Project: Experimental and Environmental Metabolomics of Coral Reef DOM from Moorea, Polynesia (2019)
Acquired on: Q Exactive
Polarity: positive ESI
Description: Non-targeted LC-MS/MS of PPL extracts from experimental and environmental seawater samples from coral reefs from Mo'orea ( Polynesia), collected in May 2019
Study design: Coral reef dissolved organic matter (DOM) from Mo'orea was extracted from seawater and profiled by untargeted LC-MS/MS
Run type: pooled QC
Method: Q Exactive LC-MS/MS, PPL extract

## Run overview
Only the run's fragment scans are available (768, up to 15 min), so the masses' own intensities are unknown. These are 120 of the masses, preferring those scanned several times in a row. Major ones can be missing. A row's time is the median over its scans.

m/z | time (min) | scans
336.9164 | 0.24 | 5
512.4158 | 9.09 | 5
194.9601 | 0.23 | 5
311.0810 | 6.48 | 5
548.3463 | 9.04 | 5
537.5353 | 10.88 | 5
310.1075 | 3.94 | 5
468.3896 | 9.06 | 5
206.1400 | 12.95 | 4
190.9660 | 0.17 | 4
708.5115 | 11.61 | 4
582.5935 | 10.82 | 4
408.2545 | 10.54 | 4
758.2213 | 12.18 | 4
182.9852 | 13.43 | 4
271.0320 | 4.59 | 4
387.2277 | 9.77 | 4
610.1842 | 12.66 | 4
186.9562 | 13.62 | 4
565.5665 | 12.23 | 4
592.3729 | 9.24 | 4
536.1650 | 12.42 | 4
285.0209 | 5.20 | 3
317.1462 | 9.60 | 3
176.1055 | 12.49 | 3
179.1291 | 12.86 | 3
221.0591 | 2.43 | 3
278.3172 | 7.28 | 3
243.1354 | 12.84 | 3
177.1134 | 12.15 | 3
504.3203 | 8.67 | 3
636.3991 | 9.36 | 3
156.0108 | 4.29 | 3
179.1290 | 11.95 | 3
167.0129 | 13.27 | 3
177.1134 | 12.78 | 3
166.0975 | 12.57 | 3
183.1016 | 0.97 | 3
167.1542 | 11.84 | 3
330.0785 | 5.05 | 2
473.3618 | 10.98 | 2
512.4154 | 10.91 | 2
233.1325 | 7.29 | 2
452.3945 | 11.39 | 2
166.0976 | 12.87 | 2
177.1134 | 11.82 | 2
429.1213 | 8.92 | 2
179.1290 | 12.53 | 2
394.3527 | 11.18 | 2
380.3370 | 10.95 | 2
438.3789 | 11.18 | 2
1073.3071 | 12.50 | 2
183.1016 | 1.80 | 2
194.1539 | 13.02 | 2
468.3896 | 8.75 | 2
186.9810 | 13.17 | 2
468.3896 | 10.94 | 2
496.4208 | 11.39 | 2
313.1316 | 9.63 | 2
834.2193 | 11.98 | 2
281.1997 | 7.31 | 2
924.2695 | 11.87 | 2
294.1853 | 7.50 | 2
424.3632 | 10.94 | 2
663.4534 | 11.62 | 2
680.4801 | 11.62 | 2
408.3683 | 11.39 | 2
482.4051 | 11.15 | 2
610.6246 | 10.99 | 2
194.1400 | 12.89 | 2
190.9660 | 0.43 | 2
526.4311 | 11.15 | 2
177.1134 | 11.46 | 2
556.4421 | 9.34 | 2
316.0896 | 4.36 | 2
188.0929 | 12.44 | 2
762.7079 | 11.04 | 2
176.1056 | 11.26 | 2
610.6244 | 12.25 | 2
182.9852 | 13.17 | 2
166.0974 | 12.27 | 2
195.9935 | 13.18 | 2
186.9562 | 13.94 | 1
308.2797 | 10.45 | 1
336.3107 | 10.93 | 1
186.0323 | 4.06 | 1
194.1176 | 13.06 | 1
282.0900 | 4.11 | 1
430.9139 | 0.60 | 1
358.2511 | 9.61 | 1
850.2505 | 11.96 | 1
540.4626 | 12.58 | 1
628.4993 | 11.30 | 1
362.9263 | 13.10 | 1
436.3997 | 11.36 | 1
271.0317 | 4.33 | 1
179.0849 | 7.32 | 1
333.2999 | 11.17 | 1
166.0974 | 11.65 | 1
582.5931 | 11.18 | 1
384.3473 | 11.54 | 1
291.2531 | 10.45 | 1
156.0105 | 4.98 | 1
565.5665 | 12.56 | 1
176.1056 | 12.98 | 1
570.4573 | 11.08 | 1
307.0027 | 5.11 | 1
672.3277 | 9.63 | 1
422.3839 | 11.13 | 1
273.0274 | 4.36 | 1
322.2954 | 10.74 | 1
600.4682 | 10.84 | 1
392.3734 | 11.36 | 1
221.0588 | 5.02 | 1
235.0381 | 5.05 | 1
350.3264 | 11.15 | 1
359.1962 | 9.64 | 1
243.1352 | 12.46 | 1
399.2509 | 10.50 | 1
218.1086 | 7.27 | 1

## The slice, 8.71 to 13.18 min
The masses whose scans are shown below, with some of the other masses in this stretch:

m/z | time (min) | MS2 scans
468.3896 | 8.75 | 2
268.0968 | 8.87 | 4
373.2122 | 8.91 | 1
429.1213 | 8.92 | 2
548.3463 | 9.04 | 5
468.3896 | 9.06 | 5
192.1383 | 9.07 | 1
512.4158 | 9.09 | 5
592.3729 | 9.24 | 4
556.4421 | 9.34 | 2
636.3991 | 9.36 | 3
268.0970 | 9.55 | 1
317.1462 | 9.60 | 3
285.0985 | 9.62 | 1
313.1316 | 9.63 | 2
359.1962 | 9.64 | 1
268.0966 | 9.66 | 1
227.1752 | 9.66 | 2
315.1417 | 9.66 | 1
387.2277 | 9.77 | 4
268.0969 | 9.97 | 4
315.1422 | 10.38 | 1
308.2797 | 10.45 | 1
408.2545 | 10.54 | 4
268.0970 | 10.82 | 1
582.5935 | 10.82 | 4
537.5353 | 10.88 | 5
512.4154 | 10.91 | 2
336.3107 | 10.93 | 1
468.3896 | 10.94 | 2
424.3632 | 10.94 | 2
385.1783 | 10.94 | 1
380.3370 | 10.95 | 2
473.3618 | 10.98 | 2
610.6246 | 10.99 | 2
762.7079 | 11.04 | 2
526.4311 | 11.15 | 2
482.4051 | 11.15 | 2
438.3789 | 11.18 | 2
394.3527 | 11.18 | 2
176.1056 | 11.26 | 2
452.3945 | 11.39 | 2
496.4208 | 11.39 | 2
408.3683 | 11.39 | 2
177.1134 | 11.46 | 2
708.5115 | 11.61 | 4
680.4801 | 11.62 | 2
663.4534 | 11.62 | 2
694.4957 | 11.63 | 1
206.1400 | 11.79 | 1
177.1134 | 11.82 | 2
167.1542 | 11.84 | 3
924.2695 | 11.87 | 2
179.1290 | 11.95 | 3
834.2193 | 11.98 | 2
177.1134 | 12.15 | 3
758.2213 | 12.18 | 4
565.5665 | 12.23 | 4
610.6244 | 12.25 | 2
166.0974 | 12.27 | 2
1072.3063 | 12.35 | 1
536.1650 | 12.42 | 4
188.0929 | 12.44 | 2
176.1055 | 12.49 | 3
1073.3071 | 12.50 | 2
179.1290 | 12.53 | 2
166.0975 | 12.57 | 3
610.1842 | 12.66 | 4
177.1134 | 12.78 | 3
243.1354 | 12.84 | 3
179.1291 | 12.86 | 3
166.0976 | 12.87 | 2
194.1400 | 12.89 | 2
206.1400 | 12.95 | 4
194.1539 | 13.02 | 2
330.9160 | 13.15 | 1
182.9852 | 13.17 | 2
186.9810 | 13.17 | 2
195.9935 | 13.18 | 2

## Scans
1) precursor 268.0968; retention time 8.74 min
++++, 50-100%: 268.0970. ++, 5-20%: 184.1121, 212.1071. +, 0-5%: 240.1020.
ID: Composition C16H14NO3+; not identified further. (p = 1.00). Likely class: Coumarins and derivatives.
Peak assignments: 184.1121 C13H14N+ loss of C3O3; 212.1071 C14H14NO+ loss of C2O2; 240.1020 C15H14NO2+ loss of CO; 268.0970 C16H14NO3+ (precursor)

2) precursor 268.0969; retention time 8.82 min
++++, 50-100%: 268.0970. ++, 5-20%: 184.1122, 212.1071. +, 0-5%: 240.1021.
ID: Composition C16H14NO3+; not identified further. (p = 1.00). Likely class: Coumarins and derivatives.
Peak assignments: 184.1122 C13H14N+ loss of C3O3; 212.1071 C14H14NO+ loss of C2O2; 240.1021 C15H14NO2+ loss of CO; 268.0970 C16H14NO3+ (precursor)

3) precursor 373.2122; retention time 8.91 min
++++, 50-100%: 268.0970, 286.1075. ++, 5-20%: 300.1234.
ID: Tentative formulas, best first: C21H29N2O4+, score 0.13.

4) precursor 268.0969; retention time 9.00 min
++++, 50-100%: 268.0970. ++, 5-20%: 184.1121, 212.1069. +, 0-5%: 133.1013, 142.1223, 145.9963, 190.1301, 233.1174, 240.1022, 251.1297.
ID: Composition C16H14NO3+; not identified further. (p = 1.00). Likely class: Coumarins and derivatives.
Peak assignments: 184.1121 C13H14N+ loss of C3O3; 212.1069 C14H14NO+ loss of C2O2; 240.1022 C15H14NO2+ loss of CO; 268.0970 C16H14NO3+ (precursor)

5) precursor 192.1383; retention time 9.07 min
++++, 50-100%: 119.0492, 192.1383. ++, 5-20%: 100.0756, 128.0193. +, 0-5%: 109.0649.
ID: Composition C12H18NO+; not identified further. (p = 1.00). Likely class: Benzene and substituted derivatives.
Peak assignments: 100.0756 C5H10NO+ loss of C7H8; 119.0492 C8H7O+ loss of C4H11N; 192.1383 C12H18NO+ (precursor)

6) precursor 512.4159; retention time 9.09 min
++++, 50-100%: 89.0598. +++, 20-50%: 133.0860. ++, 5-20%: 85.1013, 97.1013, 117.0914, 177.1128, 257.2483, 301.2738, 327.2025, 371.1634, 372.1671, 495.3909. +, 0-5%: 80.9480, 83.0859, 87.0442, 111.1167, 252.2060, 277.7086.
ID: Composition C26H58NO8+; not identified further. (p = 0.99). Likely class: Organooxygen compounds.
Peak assignments: 85.1013 C6H13+; 87.0442 C4H7O2+; 89.0598 C4H9O2+; 97.1013 C7H13+; 117.0914 C6H13O2+; 133.0860 C6H13O3+; 177.1128 C8H17O4+; 257.2483 C16H33O2+; 327.2025 C14H31O8+; 495.3909 C26H55O8+ loss of NH3

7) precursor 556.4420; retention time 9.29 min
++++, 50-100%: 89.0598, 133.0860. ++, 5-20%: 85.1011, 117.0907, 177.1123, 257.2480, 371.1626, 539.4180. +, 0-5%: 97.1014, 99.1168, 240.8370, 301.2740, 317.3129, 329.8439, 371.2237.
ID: Composition C28H62NO9+; not identified further. (p = 1.00). Likely class: Organooxygen compounds.
Peak assignments: 85.1011 C6H13+; 89.0598 C4H9O2+; 97.1014 C7H13+; 99.1168 C7H15+; 117.0907 C6H13O2+; 133.0860 C6H13O3+; 177.1123 C8H17O4+; 257.2480 C16H33O2+; 301.2740 C18H37O3+

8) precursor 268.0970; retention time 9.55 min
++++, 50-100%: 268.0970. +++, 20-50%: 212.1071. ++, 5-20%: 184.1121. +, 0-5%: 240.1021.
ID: Composition C16H14NO3+; not identified further. (p = 1.00). Likely class: Coumarins and derivatives.
Peak assignments: 184.1121 C13H14N+ loss of C3O3; 212.1071 C14H14NO+ loss of C2O2; 240.1021 C15H14NO2+ loss of CO; 268.0970 C16H14NO3+ (precursor)

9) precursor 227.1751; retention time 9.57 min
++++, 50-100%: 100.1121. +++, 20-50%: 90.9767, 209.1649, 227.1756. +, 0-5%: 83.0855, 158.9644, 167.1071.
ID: Tentatively 1,8-diazacyclotetradecane-2,7-dione, O=C1CCCCC(=O)NCCCCCCN1 (C12H22N2O2, [M+H]+). (p = 0.65).
Peak assignments: 83.0855 C6H11+; 100.1121 C6H14N+; 209.1649 C12H21N2O+ loss of H2O; 227.1756 C12H23N2O2+ (precursor)
Chance of each structure for C12H22N2O2 [M+H]+: 1,8-diazacyclotetradecane-2,7-dione, O=C1CCCCC(=O)NCCCCCCN1 0.65; none of these 0.35

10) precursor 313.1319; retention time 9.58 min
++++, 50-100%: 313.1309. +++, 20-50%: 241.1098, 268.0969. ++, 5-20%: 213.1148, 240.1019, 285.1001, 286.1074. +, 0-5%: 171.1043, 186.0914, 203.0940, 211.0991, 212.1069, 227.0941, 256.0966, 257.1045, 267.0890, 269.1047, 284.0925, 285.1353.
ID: Losses from the precursor: C2H4 to 285.1001, C2H6O to 267.0890. Tentative formulas, best first: C12H25O7S+, score 0.09.

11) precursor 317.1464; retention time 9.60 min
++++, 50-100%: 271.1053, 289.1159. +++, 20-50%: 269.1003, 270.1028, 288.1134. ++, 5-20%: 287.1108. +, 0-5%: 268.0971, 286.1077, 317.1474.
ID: Losses from the precursor: C2H4 to 289.1159, C2H6O to 271.1053. Tentative formulas, best first: C18H19F2N2O+, score 0.08.

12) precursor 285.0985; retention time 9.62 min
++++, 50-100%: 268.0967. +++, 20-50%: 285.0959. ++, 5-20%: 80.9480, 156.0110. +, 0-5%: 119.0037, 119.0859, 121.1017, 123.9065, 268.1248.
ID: Tentative formulas, best first: C14H13N4O3+, score 0.44.

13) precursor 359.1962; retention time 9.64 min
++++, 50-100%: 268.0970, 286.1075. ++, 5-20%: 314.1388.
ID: Best ion formula, uncertain: C20H27N2O4+. Much of the strong signal is not assigned to this ion.

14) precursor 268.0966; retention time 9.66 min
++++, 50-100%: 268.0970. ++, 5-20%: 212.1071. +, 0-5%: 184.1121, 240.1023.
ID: Composition C16H14NO3+; not identified further. (p = 1.00). Likely class: Coumarins and derivatives.
Peak assignments: 184.1121 C13H14N+ loss of C3O3; 212.1071 C14H14NO+ loss of C2O2; 240.1023 C15H14NO2+ loss of CO; 268.0970 C16H14NO3+ (precursor)

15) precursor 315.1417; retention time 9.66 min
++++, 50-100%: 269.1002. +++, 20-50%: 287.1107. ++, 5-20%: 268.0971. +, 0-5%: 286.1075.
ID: Losses from the precursor: C2H4 to 287.1107, C2H6O to 269.1002. Tentative formulas, best first: C19H23O2S+, score 0.33; C13H24NaO7+, score 0.29.

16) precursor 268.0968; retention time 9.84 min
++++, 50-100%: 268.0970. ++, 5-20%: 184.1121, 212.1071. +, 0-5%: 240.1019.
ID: Composition C16H14NO3+; not identified further. (p = 1.00).
Peak assignments: 184.1121 C13H14N+ loss of C3O3; 212.1071 C14H14NO+ loss of C2O2; 240.1019 C15H14NO2+ loss of CO; 268.0970 C16H14NO3+ (precursor)

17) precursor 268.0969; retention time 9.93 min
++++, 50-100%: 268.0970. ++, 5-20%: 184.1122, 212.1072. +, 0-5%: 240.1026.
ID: Composition C16H14NO3+; not identified further. (p = 1.00). Likely class: Coumarins and derivatives.
Peak assignments: 184.1122 C13H14N+ loss of C3O3; 212.1072 C14H14NO+ loss of C2O2; 240.1026 C15H14NO2+ loss of CO; 268.0970 C16H14NO3+ (precursor)

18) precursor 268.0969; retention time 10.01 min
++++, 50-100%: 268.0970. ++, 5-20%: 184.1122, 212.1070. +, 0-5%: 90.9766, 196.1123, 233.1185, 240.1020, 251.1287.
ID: Composition C16H14NO3+; not identified further. (p = 1.00). Likely class: Coumarins and derivatives.
Peak assignments: 184.1122 C13H14N+ loss of C3O3; 212.1070 C14H14NO+ loss of C2O2; 240.1020 C15H14NO2+ loss of CO; 268.0970 C16H14NO3+ (precursor)

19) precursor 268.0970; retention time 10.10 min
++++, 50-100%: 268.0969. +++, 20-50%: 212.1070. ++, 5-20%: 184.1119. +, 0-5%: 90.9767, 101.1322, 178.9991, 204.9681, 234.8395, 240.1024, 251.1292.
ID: Composition C16H14NO3+; not identified further. (p = 1.00). Likely class: Coumarins and derivatives.
Peak assignments: 184.1119 C13H14N+ loss of C3O3; 212.1070 C14H14NO+ loss of C2O2; 240.1024 C15H14NO2+ loss of CO; 268.0969 C16H14NO3+ (precursor)

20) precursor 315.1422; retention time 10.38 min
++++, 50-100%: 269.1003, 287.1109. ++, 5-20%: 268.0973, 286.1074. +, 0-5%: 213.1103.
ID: Losses from the precursor: C2H4 to 287.1109, C2H6O to 269.1003. Tentative formulas, best first: C13H24NaO7+, score 0.09.

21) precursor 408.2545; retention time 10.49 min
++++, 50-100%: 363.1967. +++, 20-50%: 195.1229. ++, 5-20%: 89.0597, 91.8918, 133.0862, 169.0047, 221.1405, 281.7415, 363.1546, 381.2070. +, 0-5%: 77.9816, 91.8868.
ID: Losses from the precursor: C2H7N to 363.1967. By mass alone: 133.0862 C6H13O3+, 89.0597 C4H9O2+.

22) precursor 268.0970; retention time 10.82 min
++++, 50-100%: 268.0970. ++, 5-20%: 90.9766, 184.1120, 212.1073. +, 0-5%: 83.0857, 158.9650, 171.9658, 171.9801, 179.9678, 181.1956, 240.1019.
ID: Best ion formula, uncertain: C16H14NO3+. (p = 0.87).
Peak assignments: 184.1120 C13H14N+ loss of C3O3; 212.1073 C14H14NO+ loss of C2O2; 240.1019 C15H14NO2+ loss of CO; 268.0970 C16H14NO3+ (precursor)

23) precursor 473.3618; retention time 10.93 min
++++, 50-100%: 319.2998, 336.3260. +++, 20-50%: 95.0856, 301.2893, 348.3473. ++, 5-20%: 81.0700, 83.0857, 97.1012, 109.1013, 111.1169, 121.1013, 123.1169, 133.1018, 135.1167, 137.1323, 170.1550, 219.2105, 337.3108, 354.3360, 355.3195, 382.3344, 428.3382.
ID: Best ion formula, uncertain: C30H49O4+. (p = 0.57).
Peak assignments: 81.0700 C6H9+; 83.0857 C6H11+; 95.0856 C7H11+; 97.1012 C7H13+; 109.1013 C8H13+; 111.1169 C8H15+; 121.1013 C9H13+; 123.1169 C9H15+; 133.1018 C10H13+; 135.1167 C10H15+; 137.1323 C10H17+; 219.2105 C16H27+; 301.2893 C22H37+; 319.2998 C22H39O+; 337.3108 C22H41O2+; 355.3195 C22H43O3+

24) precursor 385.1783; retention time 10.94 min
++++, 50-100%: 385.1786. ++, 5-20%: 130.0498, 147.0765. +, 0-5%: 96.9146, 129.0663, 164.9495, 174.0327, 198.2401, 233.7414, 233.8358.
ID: By mass alone: 147.0765 C5H11N2O3+, 130.0498 C5H8NO3+, 129.0663 C5H9N2O2+.

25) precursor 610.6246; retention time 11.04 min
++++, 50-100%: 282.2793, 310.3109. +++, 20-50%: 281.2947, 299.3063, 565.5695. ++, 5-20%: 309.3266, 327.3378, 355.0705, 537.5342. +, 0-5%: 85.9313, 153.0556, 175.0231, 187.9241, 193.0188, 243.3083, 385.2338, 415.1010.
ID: Tentative formulas, best first: C38H80N3O2+, score 0.70. Top candidate: [M+H]+ of C38H79N3O2. Assuming C38H80N3O2+: fragments: 537.5342 C34H69N2O2+, 327.3378 C20H43N2O+, 310.3109 C20H40NO+, 309.3266 C20H41N2+, 299.3063 C18H39N2O+, 282.2793 C18H36NO+, 281.2947 C18H37N2+.

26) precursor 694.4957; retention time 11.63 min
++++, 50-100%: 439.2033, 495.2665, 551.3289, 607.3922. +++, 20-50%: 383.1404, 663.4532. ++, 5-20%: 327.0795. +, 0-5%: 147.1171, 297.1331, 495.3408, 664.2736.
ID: Losses from the precursor: CH5N to 663.4532. Tentative formulas, best first: C43H69NO4P+, score 0.18.

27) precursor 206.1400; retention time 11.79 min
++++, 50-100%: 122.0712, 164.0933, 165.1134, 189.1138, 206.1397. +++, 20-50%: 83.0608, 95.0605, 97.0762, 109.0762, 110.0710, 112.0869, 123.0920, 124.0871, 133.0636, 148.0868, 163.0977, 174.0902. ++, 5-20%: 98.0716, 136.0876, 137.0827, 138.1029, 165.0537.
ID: Best ion formula, uncertain: C10H16N5+. A better scan would help confirm this. (p = 0.89).
Peak assignments: 83.0608 C4H7N2+; 95.0605 C5H7N2+; 97.0762 C5H9N2+; 98.0716 C4H8N3+; 109.0762 C6H9N2+ loss of C4H7N3; 110.0710 C5H8N3+ loss of C5H8N2; 112.0869 C5H10N3+ loss of C5H6N2; 122.0712 C6H8N3+ loss of C4H8N2; 123.0920 C7H11N2+ loss of C3H5N3; 124.0871 C6H10N3+ loss of C4H6N2; 133.0636 C7H7N3+•; 136.0876 C7H10N3+ loss of C3H6N2; 137.0827 C6H9N4+ loss of C4H7N; 138.1029 C7H12N3+ loss of C3H4N2; 148.0868 C8H10N3+ loss of C2H6N2; 163.0977 C8H11N4+ loss of C2H5N; 164.0933 C7H10N5+ loss of C3H6; 165.1134 C8H13N4+ loss of C2H3N; 174.0902 C9H10N4+•; 189.1138 C10H13N4+ loss of NH3; 206.1397 C10H16N5+ (precursor)

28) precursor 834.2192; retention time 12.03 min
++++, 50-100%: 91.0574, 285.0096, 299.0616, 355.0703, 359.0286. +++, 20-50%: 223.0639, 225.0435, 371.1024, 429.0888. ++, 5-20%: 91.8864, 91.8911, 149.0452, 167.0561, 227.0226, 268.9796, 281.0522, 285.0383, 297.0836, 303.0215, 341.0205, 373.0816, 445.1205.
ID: Reads as siloxane background ion. (p = 0.95)

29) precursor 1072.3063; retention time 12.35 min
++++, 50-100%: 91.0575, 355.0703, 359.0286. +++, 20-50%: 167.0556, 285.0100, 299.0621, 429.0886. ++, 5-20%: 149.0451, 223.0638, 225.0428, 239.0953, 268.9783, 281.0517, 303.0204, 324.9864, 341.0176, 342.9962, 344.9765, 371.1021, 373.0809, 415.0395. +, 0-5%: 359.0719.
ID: Reads as siloxane background ion. (p = 0.95)

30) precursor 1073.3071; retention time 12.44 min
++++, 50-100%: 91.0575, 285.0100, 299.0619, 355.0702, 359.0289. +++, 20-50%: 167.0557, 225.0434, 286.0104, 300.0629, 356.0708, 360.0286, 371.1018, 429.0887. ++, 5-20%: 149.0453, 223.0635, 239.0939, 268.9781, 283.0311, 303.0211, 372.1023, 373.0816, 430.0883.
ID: Reads as siloxane background ion. (p = 0.95)

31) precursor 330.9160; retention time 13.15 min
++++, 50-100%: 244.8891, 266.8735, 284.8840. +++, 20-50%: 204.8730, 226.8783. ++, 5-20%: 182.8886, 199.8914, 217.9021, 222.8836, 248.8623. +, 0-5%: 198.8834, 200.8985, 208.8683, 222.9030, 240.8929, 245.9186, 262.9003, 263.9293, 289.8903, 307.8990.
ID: Reads as inorganic or metal-containing ion. (p = 0.80)

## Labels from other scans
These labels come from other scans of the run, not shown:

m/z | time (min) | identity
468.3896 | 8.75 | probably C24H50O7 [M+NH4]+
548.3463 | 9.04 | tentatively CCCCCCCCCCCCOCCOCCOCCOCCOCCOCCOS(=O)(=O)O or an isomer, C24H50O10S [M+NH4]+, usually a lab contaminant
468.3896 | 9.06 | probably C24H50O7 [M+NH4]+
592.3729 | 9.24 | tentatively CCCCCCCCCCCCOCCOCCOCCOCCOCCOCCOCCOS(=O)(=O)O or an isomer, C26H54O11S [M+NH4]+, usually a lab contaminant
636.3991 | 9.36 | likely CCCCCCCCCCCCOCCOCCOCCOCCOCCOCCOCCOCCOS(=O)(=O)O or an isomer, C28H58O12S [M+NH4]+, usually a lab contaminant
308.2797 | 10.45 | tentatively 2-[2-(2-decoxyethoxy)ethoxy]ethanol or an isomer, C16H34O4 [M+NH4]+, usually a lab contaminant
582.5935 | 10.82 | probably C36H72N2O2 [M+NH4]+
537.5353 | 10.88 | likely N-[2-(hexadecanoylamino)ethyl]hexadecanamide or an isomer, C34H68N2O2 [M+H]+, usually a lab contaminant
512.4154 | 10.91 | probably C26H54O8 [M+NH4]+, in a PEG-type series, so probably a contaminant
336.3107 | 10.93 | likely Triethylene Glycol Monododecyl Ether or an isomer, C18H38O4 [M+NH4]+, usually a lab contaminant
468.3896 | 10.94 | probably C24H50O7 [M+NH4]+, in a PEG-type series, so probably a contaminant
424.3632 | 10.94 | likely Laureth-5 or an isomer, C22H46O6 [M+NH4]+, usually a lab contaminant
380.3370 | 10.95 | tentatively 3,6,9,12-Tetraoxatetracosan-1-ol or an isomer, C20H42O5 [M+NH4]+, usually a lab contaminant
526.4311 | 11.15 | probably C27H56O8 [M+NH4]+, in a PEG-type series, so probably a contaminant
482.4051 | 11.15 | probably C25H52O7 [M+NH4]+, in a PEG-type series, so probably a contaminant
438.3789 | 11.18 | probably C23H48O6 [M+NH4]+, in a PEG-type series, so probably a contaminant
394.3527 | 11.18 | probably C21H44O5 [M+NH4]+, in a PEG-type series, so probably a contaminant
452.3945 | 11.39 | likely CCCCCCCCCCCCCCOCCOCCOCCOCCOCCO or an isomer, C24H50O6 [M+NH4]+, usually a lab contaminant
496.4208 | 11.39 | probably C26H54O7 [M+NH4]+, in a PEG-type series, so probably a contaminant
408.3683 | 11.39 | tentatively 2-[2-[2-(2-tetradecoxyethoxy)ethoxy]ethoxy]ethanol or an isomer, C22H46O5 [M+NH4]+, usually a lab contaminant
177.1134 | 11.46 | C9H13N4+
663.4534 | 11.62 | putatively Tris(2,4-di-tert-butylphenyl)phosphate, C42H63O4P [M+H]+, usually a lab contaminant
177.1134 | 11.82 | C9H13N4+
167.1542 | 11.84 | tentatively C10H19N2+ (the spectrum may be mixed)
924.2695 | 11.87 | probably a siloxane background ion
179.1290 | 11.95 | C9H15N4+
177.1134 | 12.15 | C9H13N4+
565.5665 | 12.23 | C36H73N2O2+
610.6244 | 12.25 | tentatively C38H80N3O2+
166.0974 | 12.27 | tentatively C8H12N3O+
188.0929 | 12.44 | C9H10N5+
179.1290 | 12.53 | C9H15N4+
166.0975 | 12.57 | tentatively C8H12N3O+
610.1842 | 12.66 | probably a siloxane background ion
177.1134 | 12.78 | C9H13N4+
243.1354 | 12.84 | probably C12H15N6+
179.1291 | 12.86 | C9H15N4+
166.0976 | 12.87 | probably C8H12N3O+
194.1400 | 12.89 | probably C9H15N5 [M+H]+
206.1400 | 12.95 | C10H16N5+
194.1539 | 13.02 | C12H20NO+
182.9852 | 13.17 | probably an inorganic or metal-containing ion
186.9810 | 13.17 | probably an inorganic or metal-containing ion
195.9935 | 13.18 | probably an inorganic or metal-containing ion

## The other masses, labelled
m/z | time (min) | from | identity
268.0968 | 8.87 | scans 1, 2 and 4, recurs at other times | C16H14NO3+ (perhaps background, or a peak's tail)
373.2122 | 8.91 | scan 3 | unlabelled
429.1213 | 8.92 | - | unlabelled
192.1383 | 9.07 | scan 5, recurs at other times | C12H18NO+ (perhaps background, or a peak's tail)
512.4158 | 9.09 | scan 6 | C26H58NO8+
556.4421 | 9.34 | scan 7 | C28H62NO9+
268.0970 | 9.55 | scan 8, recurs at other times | C16H14NO3+ (perhaps background, or a peak's tail)
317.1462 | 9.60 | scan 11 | unlabelled
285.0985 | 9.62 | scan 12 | unlabelled
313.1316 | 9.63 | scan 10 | unlabelled
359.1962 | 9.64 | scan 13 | tentatively C20H27N2O4+ (the spectrum may be mixed)
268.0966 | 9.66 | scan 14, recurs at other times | C16H14NO3+ (perhaps background, or a peak's tail)
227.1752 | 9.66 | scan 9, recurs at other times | tentatively 1,8-diazacyclotetradecane-2,7-dione, C12H22N2O2 [M+H]+, usually a lab contaminant (perhaps background, or a peak's tail)
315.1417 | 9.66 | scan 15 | unlabelled
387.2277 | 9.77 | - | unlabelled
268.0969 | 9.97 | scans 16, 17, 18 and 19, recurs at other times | C16H14NO3+ (perhaps background, or a peak's tail)
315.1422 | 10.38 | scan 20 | unlabelled
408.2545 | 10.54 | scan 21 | unlabelled
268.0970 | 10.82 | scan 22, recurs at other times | tentatively C16H14NO3+ (perhaps background, or a peak's tail)
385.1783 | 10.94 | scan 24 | unlabelled
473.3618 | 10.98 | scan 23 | tentatively C30H49O4+
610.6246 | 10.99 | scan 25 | unlabelled
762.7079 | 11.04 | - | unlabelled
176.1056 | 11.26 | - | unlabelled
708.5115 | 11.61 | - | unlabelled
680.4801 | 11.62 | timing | probably [M+NH4]+ of the molecule that gives 663.4534 (putatively Tris(2,4-di-tert-butylphenyl)phosphate), usually a lab contaminant
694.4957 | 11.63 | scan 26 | unlabelled
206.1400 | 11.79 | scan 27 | tentatively C10H16N5+
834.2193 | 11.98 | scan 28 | probably a siloxane background ion
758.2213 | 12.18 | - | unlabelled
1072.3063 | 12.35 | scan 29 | probably a siloxane background ion
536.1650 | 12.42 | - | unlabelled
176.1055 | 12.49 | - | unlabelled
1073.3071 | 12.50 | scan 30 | probably a siloxane background ion
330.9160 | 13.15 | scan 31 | probably an inorganic or metal-containing ion

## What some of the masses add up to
- At 11.62 min, 2 masses probably come from one molecule, putatively Tris(2,4-di-tert-butylphenyl)phosphate (C42H63O4P), usually a lab contaminant: 663.4534 [M+H]+ and 680.4801 [M+NH4]+.